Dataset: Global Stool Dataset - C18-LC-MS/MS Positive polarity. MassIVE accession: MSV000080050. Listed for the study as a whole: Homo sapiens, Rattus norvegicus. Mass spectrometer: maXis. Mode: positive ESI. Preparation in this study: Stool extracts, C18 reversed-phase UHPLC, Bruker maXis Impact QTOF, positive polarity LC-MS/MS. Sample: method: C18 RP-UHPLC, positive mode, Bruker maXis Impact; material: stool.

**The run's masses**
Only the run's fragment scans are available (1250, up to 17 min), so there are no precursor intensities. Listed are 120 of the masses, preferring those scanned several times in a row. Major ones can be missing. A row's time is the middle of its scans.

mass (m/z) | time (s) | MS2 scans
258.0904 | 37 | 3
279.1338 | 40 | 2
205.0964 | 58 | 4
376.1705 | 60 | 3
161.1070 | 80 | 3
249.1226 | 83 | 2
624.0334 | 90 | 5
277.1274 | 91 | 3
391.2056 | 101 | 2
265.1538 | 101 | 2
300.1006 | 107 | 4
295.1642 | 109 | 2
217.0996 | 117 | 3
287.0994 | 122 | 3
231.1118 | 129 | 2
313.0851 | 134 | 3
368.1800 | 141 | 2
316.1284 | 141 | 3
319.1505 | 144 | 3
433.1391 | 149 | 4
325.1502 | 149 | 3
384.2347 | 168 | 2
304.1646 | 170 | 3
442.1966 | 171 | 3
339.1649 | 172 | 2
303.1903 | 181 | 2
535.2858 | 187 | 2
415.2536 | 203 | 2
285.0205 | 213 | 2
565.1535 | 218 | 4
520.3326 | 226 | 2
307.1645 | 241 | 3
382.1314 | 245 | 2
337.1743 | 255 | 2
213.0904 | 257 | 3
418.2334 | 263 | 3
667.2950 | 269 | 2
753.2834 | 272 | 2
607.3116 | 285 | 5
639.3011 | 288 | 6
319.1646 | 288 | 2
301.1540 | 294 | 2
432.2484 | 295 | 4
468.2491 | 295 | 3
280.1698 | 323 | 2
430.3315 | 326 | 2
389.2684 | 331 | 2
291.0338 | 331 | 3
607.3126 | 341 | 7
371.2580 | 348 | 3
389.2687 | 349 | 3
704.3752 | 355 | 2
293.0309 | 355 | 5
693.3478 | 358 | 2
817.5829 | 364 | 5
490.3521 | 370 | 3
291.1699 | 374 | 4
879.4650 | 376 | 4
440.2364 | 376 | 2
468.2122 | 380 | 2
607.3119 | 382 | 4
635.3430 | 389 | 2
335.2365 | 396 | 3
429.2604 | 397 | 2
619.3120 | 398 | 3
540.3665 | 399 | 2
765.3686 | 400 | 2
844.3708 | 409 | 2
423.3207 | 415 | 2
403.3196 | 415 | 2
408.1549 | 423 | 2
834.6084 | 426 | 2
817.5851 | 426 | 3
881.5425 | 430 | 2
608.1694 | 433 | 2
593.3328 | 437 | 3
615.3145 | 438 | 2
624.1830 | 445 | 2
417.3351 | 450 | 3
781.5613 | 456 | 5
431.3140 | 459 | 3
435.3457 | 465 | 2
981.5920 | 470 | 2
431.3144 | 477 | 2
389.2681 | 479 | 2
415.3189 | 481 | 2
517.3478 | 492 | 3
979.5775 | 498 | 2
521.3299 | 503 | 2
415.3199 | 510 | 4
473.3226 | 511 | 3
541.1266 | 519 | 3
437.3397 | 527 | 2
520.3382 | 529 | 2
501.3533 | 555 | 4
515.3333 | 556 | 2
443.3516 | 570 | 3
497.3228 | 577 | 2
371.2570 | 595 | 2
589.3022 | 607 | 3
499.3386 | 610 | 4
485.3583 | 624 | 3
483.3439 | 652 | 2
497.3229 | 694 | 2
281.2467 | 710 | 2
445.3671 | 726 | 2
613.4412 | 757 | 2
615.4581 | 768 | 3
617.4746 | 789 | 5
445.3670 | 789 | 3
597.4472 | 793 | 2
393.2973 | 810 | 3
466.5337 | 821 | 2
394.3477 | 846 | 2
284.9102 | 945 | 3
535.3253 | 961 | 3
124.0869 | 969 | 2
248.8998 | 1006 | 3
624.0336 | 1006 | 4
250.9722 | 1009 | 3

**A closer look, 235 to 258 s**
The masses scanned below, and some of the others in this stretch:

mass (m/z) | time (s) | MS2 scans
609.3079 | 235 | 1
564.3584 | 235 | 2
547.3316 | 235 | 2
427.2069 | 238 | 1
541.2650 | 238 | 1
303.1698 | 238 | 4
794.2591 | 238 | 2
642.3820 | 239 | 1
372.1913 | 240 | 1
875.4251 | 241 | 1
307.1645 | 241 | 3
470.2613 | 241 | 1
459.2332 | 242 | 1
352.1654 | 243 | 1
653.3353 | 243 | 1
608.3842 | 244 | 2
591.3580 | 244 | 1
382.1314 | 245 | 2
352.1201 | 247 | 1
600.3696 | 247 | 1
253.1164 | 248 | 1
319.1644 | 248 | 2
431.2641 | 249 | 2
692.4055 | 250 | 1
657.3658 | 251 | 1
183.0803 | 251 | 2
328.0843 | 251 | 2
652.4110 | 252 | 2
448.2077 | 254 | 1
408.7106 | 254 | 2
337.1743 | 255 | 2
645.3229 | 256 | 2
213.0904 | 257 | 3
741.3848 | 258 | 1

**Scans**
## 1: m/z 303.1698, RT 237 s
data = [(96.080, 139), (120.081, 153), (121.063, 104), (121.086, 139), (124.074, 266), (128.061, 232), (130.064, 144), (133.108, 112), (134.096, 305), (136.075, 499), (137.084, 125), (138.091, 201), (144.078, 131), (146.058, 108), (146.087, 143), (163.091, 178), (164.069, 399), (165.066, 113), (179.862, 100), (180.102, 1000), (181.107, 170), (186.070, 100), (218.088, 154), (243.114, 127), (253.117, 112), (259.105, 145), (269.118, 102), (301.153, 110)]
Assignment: Ion formula probably C17H23N2O3+.
Assigned peaks: 259.105 = C14H15N2O3+ | 243.114 = C14H15N2O2+ | 180.102 = C10H14NO2+ | 165.066 = C8H9N2O2+ | 164.069 = C9H10NO2+ | 138.091 = C8H12NO+ | 137.084 = C8H11NO+• | 136.075 = C8H10NO+ | 134.096 = C9H12N+ | 130.064 = C9H8N+ | 128.061 = C10H8+• | 124.074 = C7H10NO+ | 121.086 = C5H13O3+ | 121.063 = C8H9O+ | 120.081 = C8H10N+ | 96.080 = C6H10N+

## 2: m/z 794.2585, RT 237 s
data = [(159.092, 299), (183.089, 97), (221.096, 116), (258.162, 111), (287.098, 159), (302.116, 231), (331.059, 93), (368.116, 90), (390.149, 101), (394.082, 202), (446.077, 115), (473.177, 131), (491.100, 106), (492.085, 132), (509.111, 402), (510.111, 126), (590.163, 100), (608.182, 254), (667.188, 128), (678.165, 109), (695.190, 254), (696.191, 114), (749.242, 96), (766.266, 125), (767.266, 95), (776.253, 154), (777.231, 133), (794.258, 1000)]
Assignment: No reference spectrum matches. Formula: undetermined. Precursor loses NH3 to 777.231, CO to 766.266.

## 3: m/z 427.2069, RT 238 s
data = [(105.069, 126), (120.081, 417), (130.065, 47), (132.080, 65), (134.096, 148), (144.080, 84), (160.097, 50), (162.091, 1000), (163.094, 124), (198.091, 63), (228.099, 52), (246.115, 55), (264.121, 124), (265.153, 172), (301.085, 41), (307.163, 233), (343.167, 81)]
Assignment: Likely formula C20H30N2O8 ([M+H]+, ion C20H31N2O8+). Class: Carboxylic acids and derivatives.
Assigned peaks: 307.163 = C16H23N2O4+ | 265.153 = C14H21N2O3+ | 264.121 = C14H18NO4+ | 198.091 = C13H12NO+ | 162.091 = C10H12NO+ | 160.097 = C7H14NO3+ | 144.080 = C10H10N+ | 134.096 = C9H12N+ | 132.080 = C9H10N+ | 130.065 = C9H8N+ | 120.081 = C8H10N+ | 105.069 = C8H9+

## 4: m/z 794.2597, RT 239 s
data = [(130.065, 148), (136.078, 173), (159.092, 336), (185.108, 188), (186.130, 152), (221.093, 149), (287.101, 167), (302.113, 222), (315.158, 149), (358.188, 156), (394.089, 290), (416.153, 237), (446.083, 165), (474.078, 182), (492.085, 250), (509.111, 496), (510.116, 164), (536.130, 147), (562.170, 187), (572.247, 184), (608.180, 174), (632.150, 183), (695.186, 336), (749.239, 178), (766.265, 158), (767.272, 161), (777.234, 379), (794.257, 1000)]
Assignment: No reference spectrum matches. Formula: undetermined. Precursor loses NH3 to 777.234, CO to 766.265, CH3NO to 749.239. By mass alone: 130.065 C9H8N+.

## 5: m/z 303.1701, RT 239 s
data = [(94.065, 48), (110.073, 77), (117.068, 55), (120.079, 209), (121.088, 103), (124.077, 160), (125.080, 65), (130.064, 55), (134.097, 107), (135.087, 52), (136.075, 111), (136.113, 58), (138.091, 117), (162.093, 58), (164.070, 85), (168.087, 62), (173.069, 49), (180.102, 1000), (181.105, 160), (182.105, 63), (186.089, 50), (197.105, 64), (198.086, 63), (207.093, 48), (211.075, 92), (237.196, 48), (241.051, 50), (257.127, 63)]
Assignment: Likely formula C17H22N2O3 ([M+H]+, ion C17H23N2O3+).
Assigned peaks: 257.127 = C15H17N2O2+ | 211.075 = C14H11O2+ | 180.102 = C10H14NO2+ | 173.069 = C10H9N2O+ | 164.070 = C9H10NO2+ | 138.091 = C8H12NO+ | 136.113 = C9H14N+ | 136.075 = C8H10NO+ | 134.097 = C9H12N+ | 130.064 = C9H8N+ | 121.088 = C8H11N+• | 120.079 = C8H10N+ | 94.065 = C6H8N+

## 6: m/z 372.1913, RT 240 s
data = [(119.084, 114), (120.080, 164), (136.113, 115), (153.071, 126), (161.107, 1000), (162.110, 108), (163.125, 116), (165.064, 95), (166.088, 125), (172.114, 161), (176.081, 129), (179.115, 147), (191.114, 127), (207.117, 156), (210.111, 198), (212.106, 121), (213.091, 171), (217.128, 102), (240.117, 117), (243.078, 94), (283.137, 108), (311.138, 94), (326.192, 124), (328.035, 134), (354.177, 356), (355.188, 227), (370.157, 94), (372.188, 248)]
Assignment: Likely formula C20H25N3O4 ([M+H]+, ion C20H26N3O4+).
Assigned peaks: 372.188 = C20H26N3O4+ precursor | 355.188 = C20H25N3O3+• | 311.138 = C18H19N2O3+ | 243.078 = C18H11O+ | 213.091 = C14H13O2+ | 212.106 = C14H14NO+ | 210.111 = C11H16NO3+ | 207.117 = C16H15+ | 176.081 = C9H10N3O+ | 161.107 = C10H13N2+ | 120.080 = C8H10N+ | 119.084 = C9H11+

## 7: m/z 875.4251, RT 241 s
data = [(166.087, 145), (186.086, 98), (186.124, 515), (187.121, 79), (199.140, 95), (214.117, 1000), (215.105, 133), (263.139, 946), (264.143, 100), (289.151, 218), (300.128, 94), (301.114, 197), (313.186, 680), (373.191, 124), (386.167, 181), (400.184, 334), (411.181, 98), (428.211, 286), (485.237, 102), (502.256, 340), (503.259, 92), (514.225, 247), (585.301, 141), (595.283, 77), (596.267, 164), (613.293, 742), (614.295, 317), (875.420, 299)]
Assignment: Ion formula probably C39H59N10O13+.
Assigned peaks: 875.420 = C39H59N10O13+ precursor | 263.139 = C14H19N2O3+ | 215.105 = C14H15O2+ | 214.117 = C9H16N3O3+ | 187.121 = C12H15N2+ | 186.124 = C8H16N3O2+ | 186.086 = C7H12N3O3+ | 166.087 = C9H12NO2+

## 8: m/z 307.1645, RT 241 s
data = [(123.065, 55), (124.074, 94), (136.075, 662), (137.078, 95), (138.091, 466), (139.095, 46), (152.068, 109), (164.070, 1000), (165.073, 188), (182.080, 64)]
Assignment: The ion is C16H23N2O4+. This scan alone may not settle the call.
Assigned peaks: 182.080 = C9H12NO3+ | 164.070 = C9H10NO2+ | 138.091 = C8H12NO+ | 136.075 = C8H10NO+ | 123.065 = C4H11O4+

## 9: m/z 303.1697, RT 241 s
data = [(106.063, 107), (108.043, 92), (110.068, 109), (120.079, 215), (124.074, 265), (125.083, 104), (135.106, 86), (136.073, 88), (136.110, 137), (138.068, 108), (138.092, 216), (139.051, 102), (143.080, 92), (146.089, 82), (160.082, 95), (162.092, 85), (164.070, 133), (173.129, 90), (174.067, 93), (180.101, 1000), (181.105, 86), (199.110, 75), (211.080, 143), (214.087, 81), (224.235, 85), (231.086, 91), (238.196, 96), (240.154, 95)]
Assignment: Likely formula C17H22N2O3 ([M+H]+, ion C17H23N2O3+). This scan alone may not settle the call.
Assigned peaks: 214.087 = C13H12NO2+ | 180.101 = C10H14NO2+ | 173.129 = C8H17N2O2+ | 164.070 = C9H10NO2+ | 139.051 = C6H7N2O2+ | 124.074 = C7H10NO+ | 108.043 = C6H6NO+

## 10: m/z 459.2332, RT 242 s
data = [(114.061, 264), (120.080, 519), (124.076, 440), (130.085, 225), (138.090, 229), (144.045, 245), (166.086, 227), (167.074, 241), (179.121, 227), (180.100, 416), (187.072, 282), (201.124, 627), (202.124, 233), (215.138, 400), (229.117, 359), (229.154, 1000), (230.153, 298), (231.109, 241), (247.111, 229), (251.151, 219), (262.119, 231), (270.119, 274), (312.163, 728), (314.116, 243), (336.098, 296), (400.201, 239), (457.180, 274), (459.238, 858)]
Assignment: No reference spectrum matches. Formula: undetermined. By mass alone: 124.076 C7H10NO+, 120.080 C8H10N+.

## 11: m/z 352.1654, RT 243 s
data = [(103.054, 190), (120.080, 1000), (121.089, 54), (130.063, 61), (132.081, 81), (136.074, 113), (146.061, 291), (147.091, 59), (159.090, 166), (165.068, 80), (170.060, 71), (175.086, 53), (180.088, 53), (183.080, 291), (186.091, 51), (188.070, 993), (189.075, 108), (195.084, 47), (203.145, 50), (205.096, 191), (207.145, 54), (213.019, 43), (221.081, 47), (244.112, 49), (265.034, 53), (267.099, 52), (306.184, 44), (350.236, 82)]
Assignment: Level 3: C20H21N3O3 | [M+H]+ | H-phe-trp-oh or isomer | NC(Cc1ccccc1)C(=O)NC(Cc1c[nH]c2ccccc12)C(=O)O. (Organic acids and derivatives > Carboxylic acids and derivatives).
Assigned peaks: 205.096 = C11H13N2O2+ | 188.070 = C11H10NO2+ | 175.086 = C10H11N2O+ | 159.090 = C10H11N2+ | 146.061 = C9H8NO+ | 120.080 = C8H10N+ | 103.054 = C8H7+

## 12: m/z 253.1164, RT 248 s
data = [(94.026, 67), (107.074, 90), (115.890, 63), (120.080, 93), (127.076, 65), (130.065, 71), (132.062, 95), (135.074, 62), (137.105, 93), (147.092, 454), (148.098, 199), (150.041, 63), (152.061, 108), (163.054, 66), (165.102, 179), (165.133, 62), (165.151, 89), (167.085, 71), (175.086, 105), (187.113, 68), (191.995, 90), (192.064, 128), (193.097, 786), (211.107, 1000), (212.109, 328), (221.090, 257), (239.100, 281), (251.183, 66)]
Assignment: Ion formula probably C12H17N2O4+. This spectrum alone may not be enough to confirm it.
Assigned peaks: 239.100 = C11H15N2O4+ | 221.090 = C11H13N2O3+ | 211.107 = C10H15N2O3+ | 193.097 = C10H13N2O2+ | 192.064 = C10H10NO3+ | 175.086 = C10H11N2O+ | 165.102 = C9H13N2O+ | 147.092 = C9H11N2+ | 130.065 = C9H8N+ | 127.076 = C7H11O2+ | 120.080 = C8H10N+

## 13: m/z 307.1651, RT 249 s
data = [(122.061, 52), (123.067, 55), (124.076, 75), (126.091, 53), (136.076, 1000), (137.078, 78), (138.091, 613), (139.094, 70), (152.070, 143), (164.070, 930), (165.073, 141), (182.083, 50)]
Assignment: The ion is C16H23N2O4+. This scan alone may not settle the call.
Assigned peaks: 164.070 = C9H10NO2+ | 152.070 = C8H10NO2+ | 138.091 = C8H12NO+ | 136.076 = C8H10NO+ | 126.091 = C7H12NO+ | 124.076 = C7H10NO+ | 122.061 = C7H8NO+

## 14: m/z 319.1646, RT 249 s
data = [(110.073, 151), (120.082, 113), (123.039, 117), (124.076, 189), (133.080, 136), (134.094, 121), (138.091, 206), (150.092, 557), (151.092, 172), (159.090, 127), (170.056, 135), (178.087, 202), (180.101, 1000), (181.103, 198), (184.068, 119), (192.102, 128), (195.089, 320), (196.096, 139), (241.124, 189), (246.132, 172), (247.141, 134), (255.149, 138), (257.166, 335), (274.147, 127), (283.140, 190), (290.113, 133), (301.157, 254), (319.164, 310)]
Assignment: Ion formula probably C17H23N2O4+. This scan alone may not settle the call.
Assigned peaks: 319.164 = C17H23N2O4+ precursor | 255.149 = C16H19N2O+ | 196.096 = C10H14NO3+ | 195.089 = C10H13NO3+• | 192.102 = C11H14NO2+ | 180.101 = C10H14NO2+ | 170.056 = C8H10O4+• | 159.090 = C10H11N2+ | 150.092 = C9H12NO+ | 138.091 = C8H12NO+ | 124.076 = C7H10NO+ | 123.039 = C2H7N2O4+

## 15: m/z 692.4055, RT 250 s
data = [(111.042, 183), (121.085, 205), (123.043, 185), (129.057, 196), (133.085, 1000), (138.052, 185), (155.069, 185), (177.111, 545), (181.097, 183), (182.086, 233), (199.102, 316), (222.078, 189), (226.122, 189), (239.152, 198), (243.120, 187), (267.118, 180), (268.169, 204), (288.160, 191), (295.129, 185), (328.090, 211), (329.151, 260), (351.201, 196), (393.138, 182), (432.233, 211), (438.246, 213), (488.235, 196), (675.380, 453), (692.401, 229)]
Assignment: Ion formula probably C30H62NO16+. Another ion of the same compound would help confirm this.
Assigned peaks: 692.401 = C30H62NO16+ precursor | 675.380 = C30H59O16+ | 488.235 = C19H38NO13+ | 351.201 = C16H31O8+ | 329.151 = C23H21O2+ | 288.160 = C17H22NO3+ | 268.169 = C18H22NO+ | 267.118 = C21H15+ | 243.120 = C12H19O5+ | 239.152 = C13H21NO3+• | 226.122 = C15H16NO+ | 177.111 = C8H17O4+ | 155.069 = C8H11O3+ | 133.085 = C6H13O3+ | 123.043 = C7H7O2+ | 121.085 = C5H13O3+

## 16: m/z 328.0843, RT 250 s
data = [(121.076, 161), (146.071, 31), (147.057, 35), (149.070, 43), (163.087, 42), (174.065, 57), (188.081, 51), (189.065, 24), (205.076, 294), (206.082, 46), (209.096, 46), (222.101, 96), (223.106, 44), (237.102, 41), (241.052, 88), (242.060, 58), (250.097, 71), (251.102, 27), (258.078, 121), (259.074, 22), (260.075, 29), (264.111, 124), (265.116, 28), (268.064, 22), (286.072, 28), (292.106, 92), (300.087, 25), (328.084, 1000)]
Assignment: Likely formula C17H14ClN3O2 ([M+H]+, ion C17H15ClN3O2+).
Chance of each structure for C17H14ClN3O2 [M+H]+: 7-Acetaminoclonazepam, CC(=O)Nc1ccc2c(c1)C(c1ccccc1Cl)=NCC(=O)N2 (0.39) | CC(=O)Nc1ccc2[nH]c(=O)c(N)c(-c3ccccc3Cl)c2c1 (in silico) (0.07) | none of these (0.54)
Assigned peaks: 328.084 = C17H15ClN3O2+ precursor | 300.087 = C16H15ClN3O+ | 292.106 = C17H14N3O2+ | 286.072 = C15H13ClN3O+ | 264.111 = C16H14N3O+ | 258.078 = C14H13ClN3+ | 250.097 = C15H12N3O+ | 242.060 = C14H11ClN2+• | 241.052 = C14H10ClN2+ | 237.102 = C15H13N2O+ | 222.101 = C14H12N3+ | 209.096 = C15H13O+ | 189.065 = C10H9N2O2+ | 188.081 = C10H10N3O+ | 174.065 = C9H8N3O+ | 163.087 = C9H11N2O+ | 149.070 = C8H9N2O+ | 146.071 = C8H8N3+ | 121.076 = C7H9N2+

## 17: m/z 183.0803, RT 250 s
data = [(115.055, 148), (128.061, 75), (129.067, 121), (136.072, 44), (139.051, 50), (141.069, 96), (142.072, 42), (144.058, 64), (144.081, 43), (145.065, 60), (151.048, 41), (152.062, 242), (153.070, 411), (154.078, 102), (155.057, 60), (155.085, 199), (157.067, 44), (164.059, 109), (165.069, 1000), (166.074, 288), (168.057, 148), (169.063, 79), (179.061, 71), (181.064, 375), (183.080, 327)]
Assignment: The ion is C13H11O+.
Assigned peaks: 183.080 = C13H11O+ precursor | 169.063 = C12H9O+ | 168.057 = C12H8O+• | 165.069 = C13H9+ | 155.085 = C12H11+ | 154.078 = C12H10+• | 153.070 = C12H9+ | 152.062 = C12H8+• | 145.065 = C10H9O+ | 141.069 = C11H9+

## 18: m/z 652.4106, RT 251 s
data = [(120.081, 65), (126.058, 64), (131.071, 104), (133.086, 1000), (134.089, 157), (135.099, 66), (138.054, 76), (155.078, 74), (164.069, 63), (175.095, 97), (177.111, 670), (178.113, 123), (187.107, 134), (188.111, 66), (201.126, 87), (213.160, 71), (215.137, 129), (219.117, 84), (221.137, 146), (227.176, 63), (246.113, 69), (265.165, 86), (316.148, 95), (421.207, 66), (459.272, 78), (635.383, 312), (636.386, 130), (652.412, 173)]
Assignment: Likely HO-PEG14-OH, OCCOCCOCCOCCOCCOCCOCCOCCOCCOCCOCCOCCOCCOCCO (C28H58O15, [M+NH4]+). Class: Organooxygen compounds.
Chance of each structure for C28H58O15 [M+NH4]+: HO-PEG14-OH, OCCOCCOCCOCCOCCOCCOCCOCCOCCOCCOCCOCCOCCOCCO (0.85) | none of these (0.15)
Assigned peaks: 652.412 = C28H62NO15+ precursor | 635.383 = C28H59O15+ | 265.165 = C12H25O6+ from *CCOCCOCCOCCOCCOCCO | 246.113 = C14H16NO3+ | 221.137 = C10H21O5+ from *CCOCCOCCOCCOCCO | 219.117 = C17H15+ | 201.126 = C14H17O+ | 177.111 = C8H17O4+ from *CCOCCOCCOCCO | 175.095 = C8H15O4+ | 164.069 = C9H10NO2+ | 133.086 = C6H13O3+ from *CCOCCOCCO

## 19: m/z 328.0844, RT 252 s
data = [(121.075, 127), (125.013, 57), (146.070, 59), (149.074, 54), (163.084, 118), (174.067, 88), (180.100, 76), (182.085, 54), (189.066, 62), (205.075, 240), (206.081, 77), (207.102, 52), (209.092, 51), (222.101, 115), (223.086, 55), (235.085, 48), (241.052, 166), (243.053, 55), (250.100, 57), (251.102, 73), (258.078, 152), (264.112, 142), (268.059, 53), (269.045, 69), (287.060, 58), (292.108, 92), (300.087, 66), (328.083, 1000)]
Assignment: Ion formula probably C17H15ClN3O2+.
Chance of each structure for C17H14ClN3O2 [M+H]+: 7-Acetaminoclonazepam, CC(=O)Nc1ccc2c(c1)C(c1ccccc1Cl)=NCC(=O)N2 (0.39) | none of these (0.61)
Assigned peaks: 328.083 = C17H15ClN3O2+ precursor | 300.087 = C16H15ClN3O+ | 292.108 = C17H14N3O2+ | 269.045 = C15H10ClN2O+ | 264.112 = C16H14N3O+ | 258.078 = C14H13ClN3+ | 243.053 = C13H10ClN3+• | 241.052 = C14H10ClN2+ | 235.085 = C15H11N2O+ | 223.086 = C14H11N2O+ | 222.101 = C14H12N3+ | 205.075 = C14H9N2+ | 189.066 = C10H9N2O2+ | 121.075 = C7H9N2+

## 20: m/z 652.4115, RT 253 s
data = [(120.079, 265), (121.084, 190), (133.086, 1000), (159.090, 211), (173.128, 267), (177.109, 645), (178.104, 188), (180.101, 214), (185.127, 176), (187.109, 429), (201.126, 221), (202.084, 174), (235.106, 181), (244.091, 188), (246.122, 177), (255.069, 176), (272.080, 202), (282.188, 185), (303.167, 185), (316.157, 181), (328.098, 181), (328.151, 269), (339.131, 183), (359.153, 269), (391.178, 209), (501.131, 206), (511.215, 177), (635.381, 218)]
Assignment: The ion is C28H62NO15+. This scan alone may not settle the call.

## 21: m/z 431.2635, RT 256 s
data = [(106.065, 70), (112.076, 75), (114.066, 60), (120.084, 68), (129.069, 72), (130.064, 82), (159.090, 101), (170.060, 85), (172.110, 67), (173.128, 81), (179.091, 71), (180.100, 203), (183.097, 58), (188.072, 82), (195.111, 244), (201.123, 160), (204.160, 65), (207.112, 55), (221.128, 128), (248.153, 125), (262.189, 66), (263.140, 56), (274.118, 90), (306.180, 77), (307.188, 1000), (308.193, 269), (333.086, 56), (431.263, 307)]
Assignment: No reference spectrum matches. Formula: undetermined. By mass alone: 129.069 C10H9+, 112.076 C6H10NO+, 106.065 C7H8N+.

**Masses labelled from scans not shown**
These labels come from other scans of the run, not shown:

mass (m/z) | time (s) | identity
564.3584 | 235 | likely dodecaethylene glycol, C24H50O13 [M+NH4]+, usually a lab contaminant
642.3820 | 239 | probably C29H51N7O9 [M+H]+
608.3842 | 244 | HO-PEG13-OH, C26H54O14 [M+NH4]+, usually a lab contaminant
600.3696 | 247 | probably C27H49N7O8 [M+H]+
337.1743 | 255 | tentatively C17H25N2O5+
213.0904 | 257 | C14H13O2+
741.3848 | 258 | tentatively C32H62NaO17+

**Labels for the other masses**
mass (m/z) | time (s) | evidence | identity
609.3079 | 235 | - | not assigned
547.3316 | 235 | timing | probably [M+H]+ of the molecule that gives 564.3584 (likely dodecaethylene glycol), usually a lab contaminant
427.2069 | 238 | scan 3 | probably C20H30N2O8 [M+H]+
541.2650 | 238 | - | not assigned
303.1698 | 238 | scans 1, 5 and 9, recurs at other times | probably C17H22N2O3 [M+H]+ (perhaps background, or a peak's tail)
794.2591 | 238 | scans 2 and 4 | not assigned
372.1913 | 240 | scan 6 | probably C20H25N3O4 [M+H]+
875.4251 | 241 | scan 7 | tentatively C39H59N10O13+
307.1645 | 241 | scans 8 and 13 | probably C16H23N2O4+
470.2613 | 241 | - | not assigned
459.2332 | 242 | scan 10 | not assigned
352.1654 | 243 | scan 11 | tentatively H-phe-trp-oh or an isomer, C20H21N3O3 [M+H]+
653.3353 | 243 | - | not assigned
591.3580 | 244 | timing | probably [M+H]+ of the molecule that gives 608.3842 (HO-PEG13-OH), usually a lab contaminant
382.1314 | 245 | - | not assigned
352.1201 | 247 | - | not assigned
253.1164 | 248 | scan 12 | tentatively C12H17N2O4+
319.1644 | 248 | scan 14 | tentatively C17H23N2O4+
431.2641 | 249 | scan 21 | not assigned
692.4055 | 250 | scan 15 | tentatively C30H62NO16+
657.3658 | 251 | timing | probably [M+Na]+ of the molecule that gives 652.4110 (likely HO-PEG14-OH), usually a lab contaminant
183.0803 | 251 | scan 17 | C13H11O+
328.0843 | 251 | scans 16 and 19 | probably C17H14ClN3O2 [M+H]+
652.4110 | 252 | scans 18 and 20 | likely HO-PEG14-OH, C28H58O15 [M+NH4]+, usually a lab contaminant
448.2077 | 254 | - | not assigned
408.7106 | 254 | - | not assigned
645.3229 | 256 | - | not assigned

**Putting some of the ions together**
- At 235 s, 2 masses probably come from one molecule, likely dodecaethylene glycol (C24H50O13), usually a lab contaminant: 564.3584 [M+NH4]+ and 547.3316 [M+H]+.
- At 244 s, 2 masses probably come from one molecule, HO-PEG13-OH (C26H54O14), usually a lab contaminant: 608.3842 [M+NH4]+ and 591.3580 [M+H]+.
- At 252 s, 2 masses probably come from one molecule, likely HO-PEG14-OH (C28H58O15), usually a lab contaminant: 652.4110 [M+NH4]+ and 657.3658 [M+Na]+.